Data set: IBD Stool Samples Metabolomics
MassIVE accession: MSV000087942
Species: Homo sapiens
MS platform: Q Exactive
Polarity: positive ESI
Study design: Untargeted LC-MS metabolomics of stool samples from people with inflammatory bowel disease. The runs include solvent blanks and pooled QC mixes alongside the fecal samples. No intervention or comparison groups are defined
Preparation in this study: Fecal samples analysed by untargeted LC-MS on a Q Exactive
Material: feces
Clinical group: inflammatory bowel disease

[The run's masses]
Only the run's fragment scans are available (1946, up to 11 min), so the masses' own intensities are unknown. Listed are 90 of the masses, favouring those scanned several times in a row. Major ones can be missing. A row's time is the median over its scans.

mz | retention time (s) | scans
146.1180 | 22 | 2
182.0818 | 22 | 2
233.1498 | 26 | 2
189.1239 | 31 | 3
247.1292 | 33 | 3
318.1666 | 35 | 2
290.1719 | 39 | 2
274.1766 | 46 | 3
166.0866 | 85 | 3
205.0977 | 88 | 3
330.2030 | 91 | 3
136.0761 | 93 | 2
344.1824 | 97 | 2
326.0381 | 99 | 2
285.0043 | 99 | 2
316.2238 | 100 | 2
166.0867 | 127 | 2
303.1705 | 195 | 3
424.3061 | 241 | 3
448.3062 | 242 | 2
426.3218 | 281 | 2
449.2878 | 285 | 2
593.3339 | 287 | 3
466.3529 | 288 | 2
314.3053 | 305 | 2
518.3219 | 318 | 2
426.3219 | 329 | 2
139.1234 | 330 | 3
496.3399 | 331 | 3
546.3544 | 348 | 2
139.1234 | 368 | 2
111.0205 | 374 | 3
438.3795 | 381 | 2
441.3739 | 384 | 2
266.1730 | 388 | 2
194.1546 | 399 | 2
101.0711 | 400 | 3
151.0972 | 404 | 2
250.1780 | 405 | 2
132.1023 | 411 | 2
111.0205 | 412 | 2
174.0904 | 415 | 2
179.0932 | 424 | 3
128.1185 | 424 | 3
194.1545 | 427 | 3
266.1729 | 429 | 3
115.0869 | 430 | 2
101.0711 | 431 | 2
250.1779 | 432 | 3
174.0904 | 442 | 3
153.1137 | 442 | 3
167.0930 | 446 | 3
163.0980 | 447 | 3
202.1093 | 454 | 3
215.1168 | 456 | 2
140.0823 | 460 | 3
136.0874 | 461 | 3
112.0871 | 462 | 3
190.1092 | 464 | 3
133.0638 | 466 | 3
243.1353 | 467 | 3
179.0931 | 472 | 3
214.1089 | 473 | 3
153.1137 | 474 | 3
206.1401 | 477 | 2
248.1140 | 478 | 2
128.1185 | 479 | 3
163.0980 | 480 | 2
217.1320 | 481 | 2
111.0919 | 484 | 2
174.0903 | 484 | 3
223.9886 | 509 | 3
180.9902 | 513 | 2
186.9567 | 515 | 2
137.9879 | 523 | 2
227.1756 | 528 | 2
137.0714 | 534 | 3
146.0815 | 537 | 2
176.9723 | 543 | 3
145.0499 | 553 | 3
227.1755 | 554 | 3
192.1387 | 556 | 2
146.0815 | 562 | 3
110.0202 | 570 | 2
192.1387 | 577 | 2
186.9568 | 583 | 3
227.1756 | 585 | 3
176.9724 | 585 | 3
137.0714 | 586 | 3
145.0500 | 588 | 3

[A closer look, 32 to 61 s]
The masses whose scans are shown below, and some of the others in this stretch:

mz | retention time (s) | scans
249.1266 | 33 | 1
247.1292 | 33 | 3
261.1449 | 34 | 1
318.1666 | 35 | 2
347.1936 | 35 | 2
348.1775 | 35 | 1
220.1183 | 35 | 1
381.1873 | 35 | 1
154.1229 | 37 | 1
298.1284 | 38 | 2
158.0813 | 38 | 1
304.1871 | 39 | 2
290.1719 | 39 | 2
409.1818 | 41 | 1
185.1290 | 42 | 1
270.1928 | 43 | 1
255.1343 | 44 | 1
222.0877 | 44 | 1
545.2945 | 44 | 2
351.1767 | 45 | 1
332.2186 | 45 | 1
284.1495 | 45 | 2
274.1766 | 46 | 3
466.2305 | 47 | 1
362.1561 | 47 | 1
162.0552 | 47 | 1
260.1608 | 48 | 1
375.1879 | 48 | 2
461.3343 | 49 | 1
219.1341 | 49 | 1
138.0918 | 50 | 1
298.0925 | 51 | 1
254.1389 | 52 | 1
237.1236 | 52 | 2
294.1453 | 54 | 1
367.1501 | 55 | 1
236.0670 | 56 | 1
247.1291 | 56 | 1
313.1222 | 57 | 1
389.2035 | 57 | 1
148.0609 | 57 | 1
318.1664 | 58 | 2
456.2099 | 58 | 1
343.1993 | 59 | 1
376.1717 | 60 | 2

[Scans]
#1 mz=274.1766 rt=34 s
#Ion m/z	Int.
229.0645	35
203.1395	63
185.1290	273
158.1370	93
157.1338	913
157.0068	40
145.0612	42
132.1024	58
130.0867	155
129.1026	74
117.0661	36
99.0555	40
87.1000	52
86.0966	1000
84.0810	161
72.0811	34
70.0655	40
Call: Likely formula C12H23N3O4 ([M+H]+, ion C12H24N3O4+).
Ranked candidates for C12H23N3O4 [M+H]+:
Ile-Ala-Ala, CCC(C)C(N)C(=O)NC(C)C(=O)NC(C)C(=O)O (15%)
Leu-Ala-Ala, CC(C)CC(N)C(=O)NC(C)C(=O)NC(C)C(=O)O (11%)
something else (74%)
Annotated peaks:
70.0655 C4H8N+
84.0810 C5H10N+
86.0966 C5H12N+
99.0555 C4H7N2O+
129.1026 C6H13N2O+
130.0867 C6H12NO2+
132.1024 C6H14NO2+
145.0612 C5H9N2O3+
157.1338 C8H17N2O+
185.1290 C9H17N2O2+ (C3H7NO2 lost)
203.1395 C9H19N2O3+ (C3H5NO lost)

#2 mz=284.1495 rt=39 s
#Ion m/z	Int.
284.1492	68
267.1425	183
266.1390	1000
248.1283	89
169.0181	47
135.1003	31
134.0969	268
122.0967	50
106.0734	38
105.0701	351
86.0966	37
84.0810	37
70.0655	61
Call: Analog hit: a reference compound | OCC(O)C(O)C(O)C(CO)NCCc1ccccc1 | [M+H]+ | delta -2.0157 | -H2. So [M+H]+ of C14H21NO5. The link is tentative.
Annotated peaks:
105.0701 C8H9+
122.0967 C8H12N+
134.0969 C9H12N+
248.1283 C14H18NO3+ (2 H2O lost)
266.1390 C14H20NO4+ (H2O lost)
284.1492 C14H22NO5+ precursor

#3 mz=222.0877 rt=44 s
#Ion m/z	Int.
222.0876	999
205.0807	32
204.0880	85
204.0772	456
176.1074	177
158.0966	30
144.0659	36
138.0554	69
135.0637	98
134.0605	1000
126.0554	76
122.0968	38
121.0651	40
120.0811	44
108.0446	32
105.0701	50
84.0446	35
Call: Ion formula probably C10H12N3O3+.
Ranked candidates for C10H11N3O3 [M+H]+:
phorbatopsin B, NC1=NC(=O)C(C(O)c2ccc(O)cc2)N1 (10%)
something else (90%)
Annotated peaks:
105.0701 C8H9+
120.0811 C8H10N+
126.0554 C6H8NO2+ (C4H4N2O lost)
134.0605 C8H8NO+ (C2H4N2O2 lost)
138.0554 C7H8NO2+ (C3H4N2O lost)
204.0772 C10H10N3O2+ (H2O lost)
222.0876 C10H12N3O3+ precursor

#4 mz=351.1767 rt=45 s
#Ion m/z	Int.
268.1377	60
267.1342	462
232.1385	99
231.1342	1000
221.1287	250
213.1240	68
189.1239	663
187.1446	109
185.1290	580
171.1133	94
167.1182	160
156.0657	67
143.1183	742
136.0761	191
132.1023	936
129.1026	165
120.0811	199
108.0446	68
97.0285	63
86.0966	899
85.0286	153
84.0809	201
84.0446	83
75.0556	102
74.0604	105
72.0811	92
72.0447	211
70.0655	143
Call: Likely formula C14H26N2O8 ([M+H]+, ion C14H27N2O8+). Class: Carboxylic acids and derivatives.
Annotated peaks:
70.0655 C4H8N+
72.0447 C3H6NO+
72.0811 C4H10N+
74.0604 C3H8NO+
75.0556 C2H7N2O+
84.0446 C4H6NO+
84.0809 C5H10N+
85.0286 C4H5O2+
86.0966 C5H12N+
97.0285 C5H5O2+
108.0446 C6H6NO+
120.0811 C8H10N+
129.1026 C6H13N2O+
132.1023 C6H14NO2+
136.0761 C8H10NO+
143.1183 C7H15N2O+
156.0657 C7H10NO3+
167.1182 C9H15N2O+
171.1133 C8H15N2O2+
185.1290 C9H17N2O2+
187.1446 C9H19N2O2+
189.1239 C8H17N2O3+
213.1240 C10H17N2O3+
221.1287 C12H17N2O2+
231.1342 C10H19N2O4+
267.1342 C13H19N2O4+

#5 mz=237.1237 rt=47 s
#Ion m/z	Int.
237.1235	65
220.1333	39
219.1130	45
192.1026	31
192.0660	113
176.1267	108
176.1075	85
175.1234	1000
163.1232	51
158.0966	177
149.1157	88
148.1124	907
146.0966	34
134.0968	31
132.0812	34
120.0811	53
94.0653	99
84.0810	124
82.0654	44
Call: Ion formula C12H17N2O3+; adduct and structure open.
Ranked candidates for C12H18N2O4 [M+H-H2O]+:
pyrraline, NC(CCCCn1c(C=O)ccc1CO)C(=O)O (25%)
something else (75%)
Annotated peaks:
82.0654 C5H8N+
84.0810 C5H10N+
94.0653 C6H8N+
120.0811 C8H10N+
148.1124 C10H14N+ (C2H3NO3 lost)
158.0966 C11H12N+ (CH5NO3 lost)
163.1232 C10H15N2+ (C2H2O3 lost)
175.1234 C11H15N2+ (CH2O3 lost)
176.1075 C11H14NO+ (CH3NO2 lost)
192.0660 C10H10NO3+ (C2H7N lost)
219.1130 C12H15N2O2+ (H2O lost)
237.1235 C12H17N2O3+ precursor

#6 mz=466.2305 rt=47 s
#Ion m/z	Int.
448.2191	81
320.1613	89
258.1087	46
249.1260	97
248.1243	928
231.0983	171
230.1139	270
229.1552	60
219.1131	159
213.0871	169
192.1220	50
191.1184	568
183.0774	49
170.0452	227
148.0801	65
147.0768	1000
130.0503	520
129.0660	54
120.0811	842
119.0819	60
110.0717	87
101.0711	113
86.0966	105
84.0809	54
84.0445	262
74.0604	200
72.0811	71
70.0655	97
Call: Likely formula C21H31N5O7 ([M+H]+, ion C21H32N5O7+).
Ranked candidates for C21H31N5O7 [M+H]+:
CC(N)C(=O)NC(Cc1ccccc1)C(=O)NC(C(=O)NC(CCC(N)=O)C(=O)O)C(C)O (in silico) (9%)
CC(NC(=O)C(N)Cc1ccccc1)C(=O)NC(C(=O)NC(CCC(N)=O)C(=O)O)C(C)O (in silico) (5%)
something else (86%)
Annotated peaks:
70.0655 C4H8N+
72.0811 C4H10N+
74.0604 C3H8NO+
84.0445 C4H6NO+
84.0809 C5H10N+
86.0966 C5H12N+
101.0711 C4H9N2O+
110.0717 C5H8N3+
119.0819 C4H11N2O2+
120.0811 C8H10N+
129.0660 C5H9N2O2+
130.0503 C5H8NO3+
147.0768 C5H11N2O3+
170.0452 C7H8NO4+
183.0774 C8H11N2O3+
191.1184 C11H15N2O+
213.0871 C9H13N2O4+
219.1131 C12H15N2O2+
229.1552 C11H21N2O3+
230.1139 C9H16N3O4+
231.0983 C9H15N2O5+
248.1243 C9H18N3O5+
258.1087 C10H16N3O5+
320.1613 C16H22N3O4+
448.2191 C21H30N5O6+ (H2O lost)

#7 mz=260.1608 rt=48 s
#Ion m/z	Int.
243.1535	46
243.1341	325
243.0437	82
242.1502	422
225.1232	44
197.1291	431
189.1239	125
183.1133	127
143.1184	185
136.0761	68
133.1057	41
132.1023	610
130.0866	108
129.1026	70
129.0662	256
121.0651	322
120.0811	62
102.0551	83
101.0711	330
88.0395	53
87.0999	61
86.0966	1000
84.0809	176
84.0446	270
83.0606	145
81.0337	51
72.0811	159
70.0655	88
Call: Likely formula C11H21N3O4 ([M+H]+, ion C11H22N3O4+). Class: Carboxylic acids and derivatives.
Annotated peaks:
70.0655 C4H8N+
72.0811 C4H10N+
81.0337 C5H5O+
83.0606 C4H7N2+
84.0446 C4H6NO+
84.0809 C5H10N+
86.0966 C5H12N+
88.0395 C3H6NO2+
101.0711 C4H9N2O+
102.0551 C4H8NO2+
120.0811 C8H10N+
121.0651 C8H9O+
129.0662 C5H9N2O2+
129.1026 C6H13N2O+
130.0866 C6H12NO2+
132.1023 C6H14NO2+
136.0761 C8H10NO+
143.1184 C7H15N2O+
183.1133 C9H15N2O2+ (C2H7NO2 lost)
189.1239 C8H17N2O3+ (C3H5NO lost)
197.1291 C10H17N2O2+ (CH5NO2 lost)
225.1232 C11H17N2O3+ (H2O + NH3 lost)
242.1502 C11H20N3O3+ (H2O lost)
243.1341 C11H19N2O4+ (NH3 lost)

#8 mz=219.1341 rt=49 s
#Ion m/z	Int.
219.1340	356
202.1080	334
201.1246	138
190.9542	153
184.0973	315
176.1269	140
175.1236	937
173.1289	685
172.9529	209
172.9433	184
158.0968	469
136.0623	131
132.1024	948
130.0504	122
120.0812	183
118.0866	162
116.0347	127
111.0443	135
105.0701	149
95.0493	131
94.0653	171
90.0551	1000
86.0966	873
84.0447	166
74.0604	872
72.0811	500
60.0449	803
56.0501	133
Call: Ion formula C9H19N2O4+; adduct and structure open.
Annotated peaks:
56.0501 C3H6N+
60.0449 C2H6NO+
72.0811 C4H10N+
74.0604 C3H8NO+
84.0447 C4H6NO+
86.0966 C5H12N+
90.0551 C3H8NO2+
94.0653 C6H8N+
95.0493 C6H7O+
105.0701 C8H9+
111.0443 C6H7O2+
116.0347 C4H6NO3+
118.0866 C5H12NO2+
120.0812 C8H10N+
130.0504 C5H8NO3+ (C4H11NO lost)
132.1024 C6H14NO2+ (C3H5NO2 lost)
173.1289 C8H17N2O2+ (CH2O2 lost)
184.0973 C9H14NO3+ (H2O + NH3 lost)
201.1246 C9H17N2O3+ (H2O lost)
202.1080 C9H16NO4+ (NH3 lost)
219.1340 C9H19N2O4+ precursor

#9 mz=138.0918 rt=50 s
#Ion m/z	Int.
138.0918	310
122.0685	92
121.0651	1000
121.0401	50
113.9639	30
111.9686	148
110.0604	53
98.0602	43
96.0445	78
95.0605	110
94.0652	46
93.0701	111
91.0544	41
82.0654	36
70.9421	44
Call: Ion formula C8H12NO+; adduct and structure open.
Annotated peaks:
91.0544 C7H7+ (CH5NO lost)
93.0701 C7H9+ (CH3NO lost)
94.0652 C6H8N+ (C2H4O lost)
96.0445 C5H6NO+ (C3H6 lost)
98.0602 C5H8NO+ (C3H4 lost)
110.0604 C6H8NO+ (C2H4 lost)
121.0651 C8H9O+ (NH3 lost)
138.0918 C8H12NO+ precursor

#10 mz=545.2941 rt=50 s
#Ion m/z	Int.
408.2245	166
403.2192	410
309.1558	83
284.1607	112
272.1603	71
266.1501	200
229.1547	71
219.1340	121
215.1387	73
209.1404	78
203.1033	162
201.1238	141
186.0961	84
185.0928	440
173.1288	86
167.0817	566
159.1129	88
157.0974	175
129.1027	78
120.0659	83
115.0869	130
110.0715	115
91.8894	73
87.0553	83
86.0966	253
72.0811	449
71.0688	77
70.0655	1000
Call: Likely formula C23H40N6O9 ([M+H]+, ion C23H41N6O9+).
Annotated peaks:
70.0655 C4H8N+
72.0811 C4H10N+
86.0966 C5H12N+
87.0553 C3H7N2O+
110.0715 C5H8N3+
115.0869 C5H11N2O+
120.0659 C4H10NO3+
129.1027 C6H13N2O+
157.0974 C7H13N2O2+
159.1129 C7H15N2O2+
167.0817 C8H11N2O2+
173.1288 C8H17N2O2+
185.0928 C8H13N2O3+
201.1238 C9H17N2O3+
203.1033 C8H15N2O4+
209.1404 C10H17N4O+
215.1387 C10H19N2O3+
219.1340 C9H19N2O4+
229.1547 C11H21N2O3+
266.1501 C13H20N3O3+
272.1603 C12H22N3O4+
284.1607 C13H22N3O4+
403.2192 C17H31N4O7+

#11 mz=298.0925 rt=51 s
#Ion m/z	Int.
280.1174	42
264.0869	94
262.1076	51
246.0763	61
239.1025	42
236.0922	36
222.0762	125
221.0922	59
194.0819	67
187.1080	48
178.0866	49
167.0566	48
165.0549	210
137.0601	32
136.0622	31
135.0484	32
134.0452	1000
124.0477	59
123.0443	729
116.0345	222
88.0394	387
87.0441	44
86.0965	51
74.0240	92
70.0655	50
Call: [M+H]+ of C13H15NO7, probably 2-[3-(3,4-dihydroxyphenyl)propanoylamino]butanedioic acid, O=C(O)CC(NC(=O)CCc1ccc(O)c(O)c1)C(=O)O. Class: Carboxylic acids and derivatives.
Ranked candidates for C13H15NO7 [M+H]+:
2-[3-(3,4-dihydroxyphenyl)propanoylamino]butanedioic acid, O=C(O)CC(NC(=O)CCc1ccc(O)c(O)c1)C(=O)O (72%)
2-[3-(2,3-dihydroxyphenyl)propanoylamino]butanedioic acid, O=C(O)CC(NC(=O)CCc1cccc(O)c1O)C(=O)O (5%)
something else (23%)
Annotated peaks:
70.0655 C4H8N+
74.0240 C2H4NO2+
86.0965 C5H12N+
87.0441 C4H7O2+
88.0394 C3H6NO2+
116.0345 C4H6NO3+
123.0443 C7H7O2+ (piece *Cc1ccc(O)c(O)c1)
134.0452 C4H8NO4+ (piece *NC(CC(=O)O)C(=O)O)
165.0549 C9H9O3+ (piece *C(=O)CCc1ccc(O)c(O)c1)
178.0866 C10H12NO2+
194.0819 C10H12NO3+
222.0762 C11H12NO4+ (C2H4O3 lost)

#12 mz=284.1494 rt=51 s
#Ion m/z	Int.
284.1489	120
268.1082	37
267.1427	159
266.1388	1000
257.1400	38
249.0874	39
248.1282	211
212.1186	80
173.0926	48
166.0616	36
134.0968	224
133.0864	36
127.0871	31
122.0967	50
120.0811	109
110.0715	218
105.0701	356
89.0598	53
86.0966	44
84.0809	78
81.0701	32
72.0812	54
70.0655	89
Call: Likely formula C14H21NO5 ([M+H]+, ion C14H22NO5+).
Annotated peaks:
70.0655 C4H8N+
72.0812 C4H10N+
84.0809 C5H10N+
86.0966 C5H12N+
89.0598 C4H9O2+
105.0701 C8H9+
120.0811 C8H10N+
122.0967 C8H12N+
134.0968 C9H12N+
248.1282 C14H18NO3+ (2 H2O lost)
266.1388 C14H20NO4+ (H2O lost)
284.1489 C14H22NO5+ precursor

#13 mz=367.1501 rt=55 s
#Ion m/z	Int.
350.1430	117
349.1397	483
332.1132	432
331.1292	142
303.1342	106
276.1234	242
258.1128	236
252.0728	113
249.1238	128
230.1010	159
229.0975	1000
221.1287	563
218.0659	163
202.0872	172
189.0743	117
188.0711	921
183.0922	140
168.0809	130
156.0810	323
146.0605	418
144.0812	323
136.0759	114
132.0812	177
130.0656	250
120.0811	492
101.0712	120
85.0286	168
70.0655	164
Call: Likely formula C17H22N2O7 ([M+H]+, ion C17H23N2O7+).
Ranked candidates for C17H22N2O7 [M+H]+:
1-beta-D-Glucopyranosyl-L-tryptophan, NC(Cc1cn(C2OC(CO)C(O)C(O)C2O)c2ccccc12)C(=O)O (9%)
Tryptophan 2-C-mannoside, NC(Cc1c(C2OC(CO)C(O)C(O)C2O)[nH]c2ccccc12)C(=O)O (6%)
something else (85%)
Annotated peaks:
70.0655 C4H8N+
85.0286 C4H5O2+
101.0712 C4H9N2O+
120.0811 C8H10N+
130.0656 C9H8N+
132.0812 C9H10N+
136.0759 C8H10NO+
144.0812 C10H10N+
146.0605 C9H8NO+
156.0810 C11H10N+
168.0809 C12H10N+
183.0922 C12H11N2+
188.0711 C11H10NO2+
202.0872 C12H12NO2+
218.0659 C8H12NO6+
221.1287 C12H17N2O2+
229.0975 C13H13N2O2+
249.1238 C13H17N2O3+
258.1128 C15H16NO3+
276.1234 C15H18NO4+ (C2H5NO3 lost)
303.1342 C16H19N2O4+ (CH2O2 + H2O lost)
331.1292 C17H19N2O5+ (2 H2O lost)
332.1132 C17H18NO6+ (H2O + NH3 lost)
349.1397 C17H21N2O6+ (H2O lost)

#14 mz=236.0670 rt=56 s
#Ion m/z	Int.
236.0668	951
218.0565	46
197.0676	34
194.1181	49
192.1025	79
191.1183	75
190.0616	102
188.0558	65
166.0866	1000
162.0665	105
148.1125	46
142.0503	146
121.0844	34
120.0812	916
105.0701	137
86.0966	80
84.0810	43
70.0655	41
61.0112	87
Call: Ion formula probably C10H10N3O4+. The call may need more than this one scan.
Annotated peaks:
105.0701 C8H9+
120.0812 C8H10N+
142.0503 C6H8NO3+ (C4H2N2O lost)
162.0665 C8H8N3O+ (C2H2O3 lost)
190.0616 C9H8N3O2+ (CH2O2 lost)
218.0565 C10H8N3O3+ (H2O lost)
236.0668 C10H10N3O4+ precursor

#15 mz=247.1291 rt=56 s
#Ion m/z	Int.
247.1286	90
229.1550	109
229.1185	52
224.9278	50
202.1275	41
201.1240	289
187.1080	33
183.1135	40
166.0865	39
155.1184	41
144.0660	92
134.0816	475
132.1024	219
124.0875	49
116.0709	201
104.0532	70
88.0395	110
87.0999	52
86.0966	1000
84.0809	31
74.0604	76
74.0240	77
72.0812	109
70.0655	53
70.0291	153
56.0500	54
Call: Likely formula C10H18N2O5 ([M+H]+, ion C10H19N2O5+). Class: Carboxylic acids and derivatives.
Annotated peaks:
56.0500 C3H6N+
70.0291 C3H4NO+
70.0655 C4H8N+
72.0812 C4H10N+
74.0240 C2H4NO2+
74.0604 C3H8NO+
86.0966 C5H12N+
88.0395 C3H6NO2+
116.0709 C5H10NO2+
132.1024 C6H14NO2+
134.0816 C5H12NO3+
144.0660 C6H10NO3+
155.1184 C8H15N2O+ (C2H4O4 lost)
183.1135 C9H15N2O2+ (CH2O2 + H2O lost)
201.1240 C9H17N2O3+ (CH2O2 lost)
229.1185 C10H17N2O4+ (H2O lost)
247.1286 C10H19N2O5+ precursor

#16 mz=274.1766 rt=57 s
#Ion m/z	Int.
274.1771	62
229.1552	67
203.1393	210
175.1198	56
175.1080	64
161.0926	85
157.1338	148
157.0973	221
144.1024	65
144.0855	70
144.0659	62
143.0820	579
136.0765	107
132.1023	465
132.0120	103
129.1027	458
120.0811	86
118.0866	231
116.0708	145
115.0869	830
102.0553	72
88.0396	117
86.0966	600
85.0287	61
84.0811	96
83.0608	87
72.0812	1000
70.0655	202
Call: Likely formula C12H23N3O4 ([M+H]+, ion C12H24N3O4+).
Annotated peaks:
70.0655 C4H8N+
72.0812 C4H10N+
83.0608 C4H7N2+
84.0811 C5H10N+
85.0287 C4H5O2+
86.0966 C5H12N+
88.0396 C3H6NO2+
102.0553 C4H8NO2+
115.0869 C5H11N2O+
116.0708 C5H10NO2+
118.0866 C5H12NO2+
120.0811 C8H10N+
129.1027 C6H13N2O+
132.1023 C6H14NO2+
136.0765 C8H10NO+
143.0820 C6H11N2O2+
144.0659 C6H10NO3+
144.1024 C7H14NO2+
157.0973 C7H13N2O2+
157.1338 C8H17N2O+
161.0926 C6H13N2O3+
175.1080 C7H15N2O3+ (C5H9NO lost)
203.1393 C9H19N2O3+ (C3H5NO lost)
229.1552 C11H21N2O3+ (CH3NO lost)
274.1771 C12H24N3O4+ precursor

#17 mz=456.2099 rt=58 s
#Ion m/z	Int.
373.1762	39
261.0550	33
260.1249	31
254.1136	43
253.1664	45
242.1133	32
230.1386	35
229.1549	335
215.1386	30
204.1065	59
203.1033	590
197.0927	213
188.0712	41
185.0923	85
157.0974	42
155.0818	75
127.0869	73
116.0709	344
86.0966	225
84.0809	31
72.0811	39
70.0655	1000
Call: Likely formula C19H29N5O8 ([M+H]+, ion C19H30N5O8+).
Ranked candidates for C19H29N5O8 [M+H]+:
CC(=O)NCC(=O)N1CCCC1C(=O)NCC(=O)N1CCCC1C(=O)NC(CO)C(=O)O (in silico) (13%)
something else (87%)
Annotated peaks:
70.0655 C4H8N+
86.0966 C5H12N+
116.0709 C5H10NO2+
127.0869 C6H11N2O+
155.0818 C7H11N2O2+
157.0974 C7H13N2O2+
185.0923 C8H13N2O3+
188.0712 C11H10NO2+
197.0927 C9H13N2O3+
203.1033 C8H15N2O4+
229.1549 C11H21N2O3+
253.1664 C12H21N4O2+
254.1136 C11H16N3O4+

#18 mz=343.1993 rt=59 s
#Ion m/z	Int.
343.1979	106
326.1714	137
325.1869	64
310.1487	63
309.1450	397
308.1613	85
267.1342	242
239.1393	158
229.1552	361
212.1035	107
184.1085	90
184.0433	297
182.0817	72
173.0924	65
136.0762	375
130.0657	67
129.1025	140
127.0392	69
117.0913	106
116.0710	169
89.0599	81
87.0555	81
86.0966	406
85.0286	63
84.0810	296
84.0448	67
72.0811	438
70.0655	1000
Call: Likely formula C15H26N4O5 ([M+H]+, ion C15H27N4O5+).
Annotated peaks:
70.0655 C4H8N+
72.0811 C4H10N+
84.0448 C4H6NO+
84.0810 C5H10N+
85.0286 C4H5O2+
86.0966 C5H12N+
87.0555 C3H7N2O+
89.0599 C4H9O2+
116.0710 C5H10NO2+
117.0913 C6H13O2+
127.0392 C6H7O3+
129.1025 C6H13N2O+
130.0657 C9H8N+
136.0762 C8H10NO+
173.0924 C7H13N2O3+
182.0817 C9H12NO3+
184.1085 C8H14N3O2+
212.1035 C9H14N3O3+
229.1552 C11H21N2O3+
239.1393 C12H19N2O3+
267.1342 C13H19N2O4+ (C2H8N2O lost)
308.1613 C15H22N3O4+ (H2O + NH3 lost)
325.1869 C15H25N4O4+ (H2O lost)
326.1714 C15H24N3O5+ (NH3 lost)
343.1979 C15H27N4O5+ precursor

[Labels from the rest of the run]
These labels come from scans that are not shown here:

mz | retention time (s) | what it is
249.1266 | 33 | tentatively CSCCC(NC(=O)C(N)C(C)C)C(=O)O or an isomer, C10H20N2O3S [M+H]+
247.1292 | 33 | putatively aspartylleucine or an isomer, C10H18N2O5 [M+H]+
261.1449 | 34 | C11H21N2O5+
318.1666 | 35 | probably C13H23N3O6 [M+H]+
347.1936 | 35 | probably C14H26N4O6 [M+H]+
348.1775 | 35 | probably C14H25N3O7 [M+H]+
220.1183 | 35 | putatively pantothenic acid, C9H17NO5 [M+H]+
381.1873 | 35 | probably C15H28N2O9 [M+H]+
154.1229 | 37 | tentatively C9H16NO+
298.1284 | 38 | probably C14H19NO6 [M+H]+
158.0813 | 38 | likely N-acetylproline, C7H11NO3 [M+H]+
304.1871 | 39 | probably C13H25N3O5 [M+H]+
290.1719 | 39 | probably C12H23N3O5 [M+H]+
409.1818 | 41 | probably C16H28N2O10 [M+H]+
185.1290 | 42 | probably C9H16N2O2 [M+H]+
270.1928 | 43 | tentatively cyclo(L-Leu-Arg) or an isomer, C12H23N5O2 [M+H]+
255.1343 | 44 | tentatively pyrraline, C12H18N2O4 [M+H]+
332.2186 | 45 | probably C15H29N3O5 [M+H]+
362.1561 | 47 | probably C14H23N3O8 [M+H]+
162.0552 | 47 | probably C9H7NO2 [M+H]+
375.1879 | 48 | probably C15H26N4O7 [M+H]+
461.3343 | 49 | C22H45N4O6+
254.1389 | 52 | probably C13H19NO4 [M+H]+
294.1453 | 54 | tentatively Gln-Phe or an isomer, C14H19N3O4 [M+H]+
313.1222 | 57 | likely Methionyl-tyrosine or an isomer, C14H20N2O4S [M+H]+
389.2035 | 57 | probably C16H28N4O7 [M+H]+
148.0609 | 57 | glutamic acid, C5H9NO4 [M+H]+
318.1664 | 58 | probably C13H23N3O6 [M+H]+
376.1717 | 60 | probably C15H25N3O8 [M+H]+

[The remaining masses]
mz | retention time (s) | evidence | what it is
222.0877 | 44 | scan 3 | tentatively C10H12N3O3+
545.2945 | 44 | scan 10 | probably C23H40N6O9 [M+H]+
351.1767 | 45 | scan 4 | probably C14H26N2O8 [M+H]+
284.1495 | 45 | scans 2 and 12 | probably C14H21NO5 [M+H]+
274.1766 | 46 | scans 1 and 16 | probably C12H23N3O4 [M+H]+
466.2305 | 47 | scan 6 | probably C21H31N5O7 [M+H]+
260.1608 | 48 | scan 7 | probably C11H21N3O4 [M+H]+
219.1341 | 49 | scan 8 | C9H19N2O4+
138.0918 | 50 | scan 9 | C8H12NO+
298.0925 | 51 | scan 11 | likely 2-[3-(3,4-dihydroxyphenyl)propanoylamino]butanedioic acid, C13H15NO7 [M+H]+
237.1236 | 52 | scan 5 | C12H17N2O3+
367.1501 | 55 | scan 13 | probably C17H22N2O7 [M+H]+
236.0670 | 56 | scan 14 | tentatively C10H10N3O4+
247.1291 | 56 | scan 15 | probably C10H18N2O5 [M+H]+
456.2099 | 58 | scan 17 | probably C19H29N5O8 [M+H]+
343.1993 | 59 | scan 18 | probably C15H26N4O5 [M+H]+